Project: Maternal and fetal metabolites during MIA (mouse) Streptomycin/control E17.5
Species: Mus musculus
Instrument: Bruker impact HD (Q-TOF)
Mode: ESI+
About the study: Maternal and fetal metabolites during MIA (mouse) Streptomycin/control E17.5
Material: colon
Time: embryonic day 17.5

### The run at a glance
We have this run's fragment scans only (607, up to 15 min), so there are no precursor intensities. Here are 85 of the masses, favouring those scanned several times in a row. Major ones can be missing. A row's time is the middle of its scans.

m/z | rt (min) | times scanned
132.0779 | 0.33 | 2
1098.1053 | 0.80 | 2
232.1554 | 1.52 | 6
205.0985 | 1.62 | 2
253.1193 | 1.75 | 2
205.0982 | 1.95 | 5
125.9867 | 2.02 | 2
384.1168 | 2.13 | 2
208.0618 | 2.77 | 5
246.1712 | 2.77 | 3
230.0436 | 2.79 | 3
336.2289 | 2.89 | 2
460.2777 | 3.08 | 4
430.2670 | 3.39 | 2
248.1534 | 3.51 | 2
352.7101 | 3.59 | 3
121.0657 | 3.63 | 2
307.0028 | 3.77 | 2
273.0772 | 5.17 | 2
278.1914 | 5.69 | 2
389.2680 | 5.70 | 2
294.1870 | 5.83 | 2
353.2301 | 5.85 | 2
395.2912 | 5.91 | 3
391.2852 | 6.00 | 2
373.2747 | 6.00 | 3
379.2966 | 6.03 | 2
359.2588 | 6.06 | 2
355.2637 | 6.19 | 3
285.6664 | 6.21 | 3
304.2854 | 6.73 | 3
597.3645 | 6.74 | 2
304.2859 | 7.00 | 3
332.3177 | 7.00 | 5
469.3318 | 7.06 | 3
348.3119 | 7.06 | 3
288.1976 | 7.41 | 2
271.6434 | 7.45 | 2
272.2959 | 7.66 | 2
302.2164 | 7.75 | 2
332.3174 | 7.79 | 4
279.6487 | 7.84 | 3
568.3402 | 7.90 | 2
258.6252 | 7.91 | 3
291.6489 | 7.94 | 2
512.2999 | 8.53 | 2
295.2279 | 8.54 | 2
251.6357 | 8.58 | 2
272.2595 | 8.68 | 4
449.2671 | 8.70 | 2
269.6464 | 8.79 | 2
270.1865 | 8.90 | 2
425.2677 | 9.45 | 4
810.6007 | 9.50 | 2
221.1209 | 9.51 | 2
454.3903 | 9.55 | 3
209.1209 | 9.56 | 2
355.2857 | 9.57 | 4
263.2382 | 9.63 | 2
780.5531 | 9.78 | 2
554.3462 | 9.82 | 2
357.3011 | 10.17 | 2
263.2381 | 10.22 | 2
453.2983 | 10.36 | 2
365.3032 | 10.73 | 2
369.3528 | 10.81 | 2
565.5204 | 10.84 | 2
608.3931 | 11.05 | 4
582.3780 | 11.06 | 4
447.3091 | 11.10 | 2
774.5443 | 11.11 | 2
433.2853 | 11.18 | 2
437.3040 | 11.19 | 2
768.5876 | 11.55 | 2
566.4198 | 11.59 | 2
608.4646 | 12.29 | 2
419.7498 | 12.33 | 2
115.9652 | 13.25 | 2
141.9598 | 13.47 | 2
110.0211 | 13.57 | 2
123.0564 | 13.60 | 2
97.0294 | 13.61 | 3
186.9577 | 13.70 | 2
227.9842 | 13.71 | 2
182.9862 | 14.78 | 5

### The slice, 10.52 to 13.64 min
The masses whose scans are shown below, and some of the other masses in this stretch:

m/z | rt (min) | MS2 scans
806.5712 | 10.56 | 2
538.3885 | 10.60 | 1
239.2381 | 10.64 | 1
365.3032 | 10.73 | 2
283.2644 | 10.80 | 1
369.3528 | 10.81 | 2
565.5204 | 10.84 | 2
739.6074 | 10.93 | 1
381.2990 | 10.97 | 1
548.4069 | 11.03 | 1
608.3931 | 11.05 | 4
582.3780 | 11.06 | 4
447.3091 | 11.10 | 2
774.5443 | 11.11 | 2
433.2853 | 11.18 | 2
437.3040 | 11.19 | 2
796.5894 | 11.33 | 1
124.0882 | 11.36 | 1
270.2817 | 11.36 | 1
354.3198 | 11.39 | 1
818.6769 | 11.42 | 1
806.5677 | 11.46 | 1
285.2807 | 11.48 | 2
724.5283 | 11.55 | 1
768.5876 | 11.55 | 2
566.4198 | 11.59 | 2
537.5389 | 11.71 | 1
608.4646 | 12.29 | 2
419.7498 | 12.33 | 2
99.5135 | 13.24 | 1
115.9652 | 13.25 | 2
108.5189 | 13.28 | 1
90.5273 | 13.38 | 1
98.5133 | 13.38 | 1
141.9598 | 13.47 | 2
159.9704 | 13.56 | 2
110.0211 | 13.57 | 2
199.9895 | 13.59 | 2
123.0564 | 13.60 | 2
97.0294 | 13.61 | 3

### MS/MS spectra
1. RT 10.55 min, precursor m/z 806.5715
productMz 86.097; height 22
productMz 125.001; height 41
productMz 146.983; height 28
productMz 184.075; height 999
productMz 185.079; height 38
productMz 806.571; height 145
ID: [M+H]+ of PC 38:6, C46H80NO8P. Estimated probability 0.95.

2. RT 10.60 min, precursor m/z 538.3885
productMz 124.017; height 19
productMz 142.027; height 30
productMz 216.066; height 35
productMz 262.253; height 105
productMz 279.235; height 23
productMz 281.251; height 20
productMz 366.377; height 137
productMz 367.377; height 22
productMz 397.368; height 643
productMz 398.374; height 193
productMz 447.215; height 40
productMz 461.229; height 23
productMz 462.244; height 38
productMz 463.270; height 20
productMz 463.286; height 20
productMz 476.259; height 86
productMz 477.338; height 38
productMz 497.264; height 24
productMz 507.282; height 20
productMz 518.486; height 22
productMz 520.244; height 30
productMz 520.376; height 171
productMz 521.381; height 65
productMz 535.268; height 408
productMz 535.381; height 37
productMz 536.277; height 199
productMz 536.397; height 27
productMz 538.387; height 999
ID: Fragments are those of a lysophosphatidylethanolamine. Mass fits LPE 22:0, C27H56NO7P, as [M+H]+.

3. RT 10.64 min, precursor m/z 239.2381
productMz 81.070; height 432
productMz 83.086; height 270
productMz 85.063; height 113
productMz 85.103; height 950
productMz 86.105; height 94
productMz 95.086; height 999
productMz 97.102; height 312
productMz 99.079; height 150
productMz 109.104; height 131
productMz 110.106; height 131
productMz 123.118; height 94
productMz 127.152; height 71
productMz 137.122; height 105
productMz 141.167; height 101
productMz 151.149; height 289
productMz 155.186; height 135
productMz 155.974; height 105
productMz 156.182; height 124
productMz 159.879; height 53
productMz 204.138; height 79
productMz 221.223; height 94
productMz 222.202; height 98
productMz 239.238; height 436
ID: Composition C16H31O+; not identified further. Estimated probability 1.00. Likely class: Fatty Acyls.

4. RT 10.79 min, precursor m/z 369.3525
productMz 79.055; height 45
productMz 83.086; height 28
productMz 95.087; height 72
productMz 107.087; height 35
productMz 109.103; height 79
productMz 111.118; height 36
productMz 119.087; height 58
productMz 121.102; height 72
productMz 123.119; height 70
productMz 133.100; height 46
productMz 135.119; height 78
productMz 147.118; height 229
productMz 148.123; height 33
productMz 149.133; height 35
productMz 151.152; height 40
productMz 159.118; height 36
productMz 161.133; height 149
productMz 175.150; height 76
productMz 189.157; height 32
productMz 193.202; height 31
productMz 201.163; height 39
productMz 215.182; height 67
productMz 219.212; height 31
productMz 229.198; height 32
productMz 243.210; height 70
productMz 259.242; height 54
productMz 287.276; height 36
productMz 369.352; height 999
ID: Composition C27H45+; not identified further. Estimated probability 1.00. Likely class: Steroids and steroid derivatives.

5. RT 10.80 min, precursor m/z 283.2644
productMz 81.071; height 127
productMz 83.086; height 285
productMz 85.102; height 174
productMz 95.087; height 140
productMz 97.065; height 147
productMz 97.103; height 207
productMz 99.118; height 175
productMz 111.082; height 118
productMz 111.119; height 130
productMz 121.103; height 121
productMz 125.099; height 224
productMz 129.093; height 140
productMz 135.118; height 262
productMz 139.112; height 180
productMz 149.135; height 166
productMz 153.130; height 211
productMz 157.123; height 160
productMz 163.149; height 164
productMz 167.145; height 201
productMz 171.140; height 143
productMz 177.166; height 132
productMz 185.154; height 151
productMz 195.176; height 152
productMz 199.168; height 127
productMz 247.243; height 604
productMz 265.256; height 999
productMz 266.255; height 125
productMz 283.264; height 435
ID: Composition C18H35O2+; not identified further. Estimated probability 1.00.

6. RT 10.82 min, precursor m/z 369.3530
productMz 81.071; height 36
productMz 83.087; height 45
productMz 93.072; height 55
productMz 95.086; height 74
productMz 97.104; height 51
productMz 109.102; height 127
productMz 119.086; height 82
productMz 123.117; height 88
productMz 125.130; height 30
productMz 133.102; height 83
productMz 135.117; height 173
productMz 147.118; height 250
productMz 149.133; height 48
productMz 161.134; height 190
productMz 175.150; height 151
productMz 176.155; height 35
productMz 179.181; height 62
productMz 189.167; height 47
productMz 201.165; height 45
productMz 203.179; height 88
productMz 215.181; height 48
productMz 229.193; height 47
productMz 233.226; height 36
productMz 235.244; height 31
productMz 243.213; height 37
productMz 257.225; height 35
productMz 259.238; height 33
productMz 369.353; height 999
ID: Composition C27H45+; not identified further. Estimated probability 1.00. Likely class: Steroids and steroid derivatives.

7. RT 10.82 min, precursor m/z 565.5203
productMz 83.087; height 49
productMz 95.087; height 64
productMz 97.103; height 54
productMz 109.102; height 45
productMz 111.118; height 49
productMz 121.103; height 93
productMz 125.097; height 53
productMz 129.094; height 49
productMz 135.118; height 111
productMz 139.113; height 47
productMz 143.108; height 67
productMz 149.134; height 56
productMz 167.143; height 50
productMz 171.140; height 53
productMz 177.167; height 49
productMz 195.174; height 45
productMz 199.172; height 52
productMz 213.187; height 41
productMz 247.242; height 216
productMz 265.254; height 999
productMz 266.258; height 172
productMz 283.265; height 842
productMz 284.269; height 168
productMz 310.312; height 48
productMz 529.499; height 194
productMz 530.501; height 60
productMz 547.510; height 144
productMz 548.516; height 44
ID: Composition C36H69O4+; not identified further. Estimated probability 1.00. Likely class: Fatty Acyls.

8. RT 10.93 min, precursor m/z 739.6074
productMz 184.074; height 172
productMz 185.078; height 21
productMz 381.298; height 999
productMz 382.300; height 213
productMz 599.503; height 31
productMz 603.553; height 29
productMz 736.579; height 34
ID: Composition C42H84NaO8+; not identified further. Estimated probability 0.96.

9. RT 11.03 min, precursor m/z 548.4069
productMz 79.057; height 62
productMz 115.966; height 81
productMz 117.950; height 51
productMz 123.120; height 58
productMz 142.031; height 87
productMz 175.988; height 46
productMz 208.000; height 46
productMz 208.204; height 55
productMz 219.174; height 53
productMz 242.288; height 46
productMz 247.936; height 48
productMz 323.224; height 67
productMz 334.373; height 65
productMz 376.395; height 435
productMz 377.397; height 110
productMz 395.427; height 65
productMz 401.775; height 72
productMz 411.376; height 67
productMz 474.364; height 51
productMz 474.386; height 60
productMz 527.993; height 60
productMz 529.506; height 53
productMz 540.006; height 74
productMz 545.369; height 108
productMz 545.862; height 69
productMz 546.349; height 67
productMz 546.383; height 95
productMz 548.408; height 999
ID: Candidate ion formulas, none certain: C29H59NO6P+, score 0.14.

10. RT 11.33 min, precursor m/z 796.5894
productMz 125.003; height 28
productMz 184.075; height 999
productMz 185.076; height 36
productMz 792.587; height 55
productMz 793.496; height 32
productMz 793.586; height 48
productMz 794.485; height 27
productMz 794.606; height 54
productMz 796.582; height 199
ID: Composition C45H83NO8P+; not identified further. Estimated probability 0.99. Likely class: Glycerophospholipids.

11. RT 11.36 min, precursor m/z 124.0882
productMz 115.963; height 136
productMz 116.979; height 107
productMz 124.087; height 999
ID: Best ion formula, uncertain: C6H10N3+. This scan alone may not settle the call.

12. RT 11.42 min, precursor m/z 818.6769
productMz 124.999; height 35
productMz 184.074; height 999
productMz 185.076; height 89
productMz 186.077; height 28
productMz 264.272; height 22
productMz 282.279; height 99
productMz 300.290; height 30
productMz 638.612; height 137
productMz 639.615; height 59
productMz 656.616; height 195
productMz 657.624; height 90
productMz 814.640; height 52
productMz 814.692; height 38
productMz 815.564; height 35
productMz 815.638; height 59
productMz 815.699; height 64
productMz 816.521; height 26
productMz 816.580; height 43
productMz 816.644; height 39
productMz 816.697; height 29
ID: A weak lead: SM 40:2;O3, C45H89N2O7P, [M+NH4]+. Estimated probability 0.56.

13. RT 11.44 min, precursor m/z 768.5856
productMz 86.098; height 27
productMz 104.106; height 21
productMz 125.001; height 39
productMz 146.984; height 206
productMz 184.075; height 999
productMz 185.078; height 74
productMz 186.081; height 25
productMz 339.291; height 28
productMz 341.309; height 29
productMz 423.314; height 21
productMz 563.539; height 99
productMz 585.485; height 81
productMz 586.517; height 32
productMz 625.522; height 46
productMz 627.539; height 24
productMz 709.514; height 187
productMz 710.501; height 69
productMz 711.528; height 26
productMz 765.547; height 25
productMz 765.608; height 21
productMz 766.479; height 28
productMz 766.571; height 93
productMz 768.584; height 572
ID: Losses from the precursor: C3H9N to 709.514. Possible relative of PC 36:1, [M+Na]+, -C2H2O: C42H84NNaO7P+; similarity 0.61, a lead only.

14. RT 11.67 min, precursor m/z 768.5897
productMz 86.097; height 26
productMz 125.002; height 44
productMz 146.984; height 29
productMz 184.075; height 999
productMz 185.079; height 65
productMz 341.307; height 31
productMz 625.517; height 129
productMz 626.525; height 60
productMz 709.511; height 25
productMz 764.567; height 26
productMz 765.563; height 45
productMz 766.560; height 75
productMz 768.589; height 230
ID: [M+H]+ of PC O-36:4, C44H82NO7P. Estimated probability 0.91.

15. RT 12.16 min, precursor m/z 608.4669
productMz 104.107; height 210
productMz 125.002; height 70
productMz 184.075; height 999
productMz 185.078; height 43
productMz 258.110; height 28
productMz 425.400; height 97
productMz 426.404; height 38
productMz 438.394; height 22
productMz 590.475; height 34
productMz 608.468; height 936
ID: Lipid: LPC 24:0 (C32H66NO7P, [M+H]+).

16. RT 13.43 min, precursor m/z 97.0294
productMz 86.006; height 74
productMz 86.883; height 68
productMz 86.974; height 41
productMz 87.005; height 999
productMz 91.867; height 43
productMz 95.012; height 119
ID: Best ion formula, uncertain: C5H5O2+. This scan alone may not settle the call. Much of the strong signal is not assigned to this ion.

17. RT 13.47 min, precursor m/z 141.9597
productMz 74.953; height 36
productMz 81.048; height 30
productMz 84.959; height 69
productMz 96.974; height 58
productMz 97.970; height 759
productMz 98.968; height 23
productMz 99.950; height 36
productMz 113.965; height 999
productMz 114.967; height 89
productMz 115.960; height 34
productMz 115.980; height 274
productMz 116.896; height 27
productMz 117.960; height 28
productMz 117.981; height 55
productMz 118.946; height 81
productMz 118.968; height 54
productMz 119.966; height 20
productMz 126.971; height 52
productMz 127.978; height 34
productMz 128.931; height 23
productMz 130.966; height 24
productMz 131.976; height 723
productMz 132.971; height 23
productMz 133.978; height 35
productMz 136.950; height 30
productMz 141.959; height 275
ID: Reads as inorganic or metal-containing ion. Estimated probability 0.80.

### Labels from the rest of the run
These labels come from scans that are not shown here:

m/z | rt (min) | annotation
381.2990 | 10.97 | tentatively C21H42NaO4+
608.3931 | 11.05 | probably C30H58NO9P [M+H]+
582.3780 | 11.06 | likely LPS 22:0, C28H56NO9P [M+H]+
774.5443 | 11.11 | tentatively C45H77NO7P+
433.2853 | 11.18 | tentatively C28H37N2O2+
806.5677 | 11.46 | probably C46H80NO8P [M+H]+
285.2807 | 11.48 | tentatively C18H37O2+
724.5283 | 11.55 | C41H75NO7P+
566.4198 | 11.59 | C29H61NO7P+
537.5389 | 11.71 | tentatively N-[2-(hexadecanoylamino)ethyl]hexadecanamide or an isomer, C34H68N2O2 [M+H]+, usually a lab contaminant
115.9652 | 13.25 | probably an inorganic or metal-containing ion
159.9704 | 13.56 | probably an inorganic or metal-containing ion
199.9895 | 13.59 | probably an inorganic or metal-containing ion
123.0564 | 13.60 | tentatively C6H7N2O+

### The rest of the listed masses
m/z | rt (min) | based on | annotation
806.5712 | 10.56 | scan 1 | PC 38:6, C46H80NO8P [M+H]+
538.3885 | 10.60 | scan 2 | LPE 22:0, C27H56NO7P [M+H]+
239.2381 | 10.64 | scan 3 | C16H31O+
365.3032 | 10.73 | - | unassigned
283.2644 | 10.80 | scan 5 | C18H35O2+
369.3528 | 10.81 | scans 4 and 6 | C27H45+
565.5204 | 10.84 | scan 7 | C36H69O4+
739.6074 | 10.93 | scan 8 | C42H84NaO8+
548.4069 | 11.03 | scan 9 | unassigned
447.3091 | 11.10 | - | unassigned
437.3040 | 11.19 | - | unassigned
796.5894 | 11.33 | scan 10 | C45H83NO8P+
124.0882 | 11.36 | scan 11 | tentatively C6H10N3+
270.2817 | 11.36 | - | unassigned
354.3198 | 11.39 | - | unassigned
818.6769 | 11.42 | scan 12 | tentatively SM 40:2;O3, C45H89N2O7P [M+NH4]+
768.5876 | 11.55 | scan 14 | PC O-36:4, C44H82NO7P [M+H]+
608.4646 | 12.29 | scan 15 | LPC 24:0, C32H66NO7P [M+H]+
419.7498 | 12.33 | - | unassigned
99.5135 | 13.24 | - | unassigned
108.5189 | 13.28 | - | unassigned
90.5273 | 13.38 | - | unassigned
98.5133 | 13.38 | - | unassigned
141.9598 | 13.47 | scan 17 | probably an inorganic or metal-containing ion
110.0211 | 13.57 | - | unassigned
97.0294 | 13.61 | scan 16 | tentatively C5H5O2+ (the spectrum may be mixed)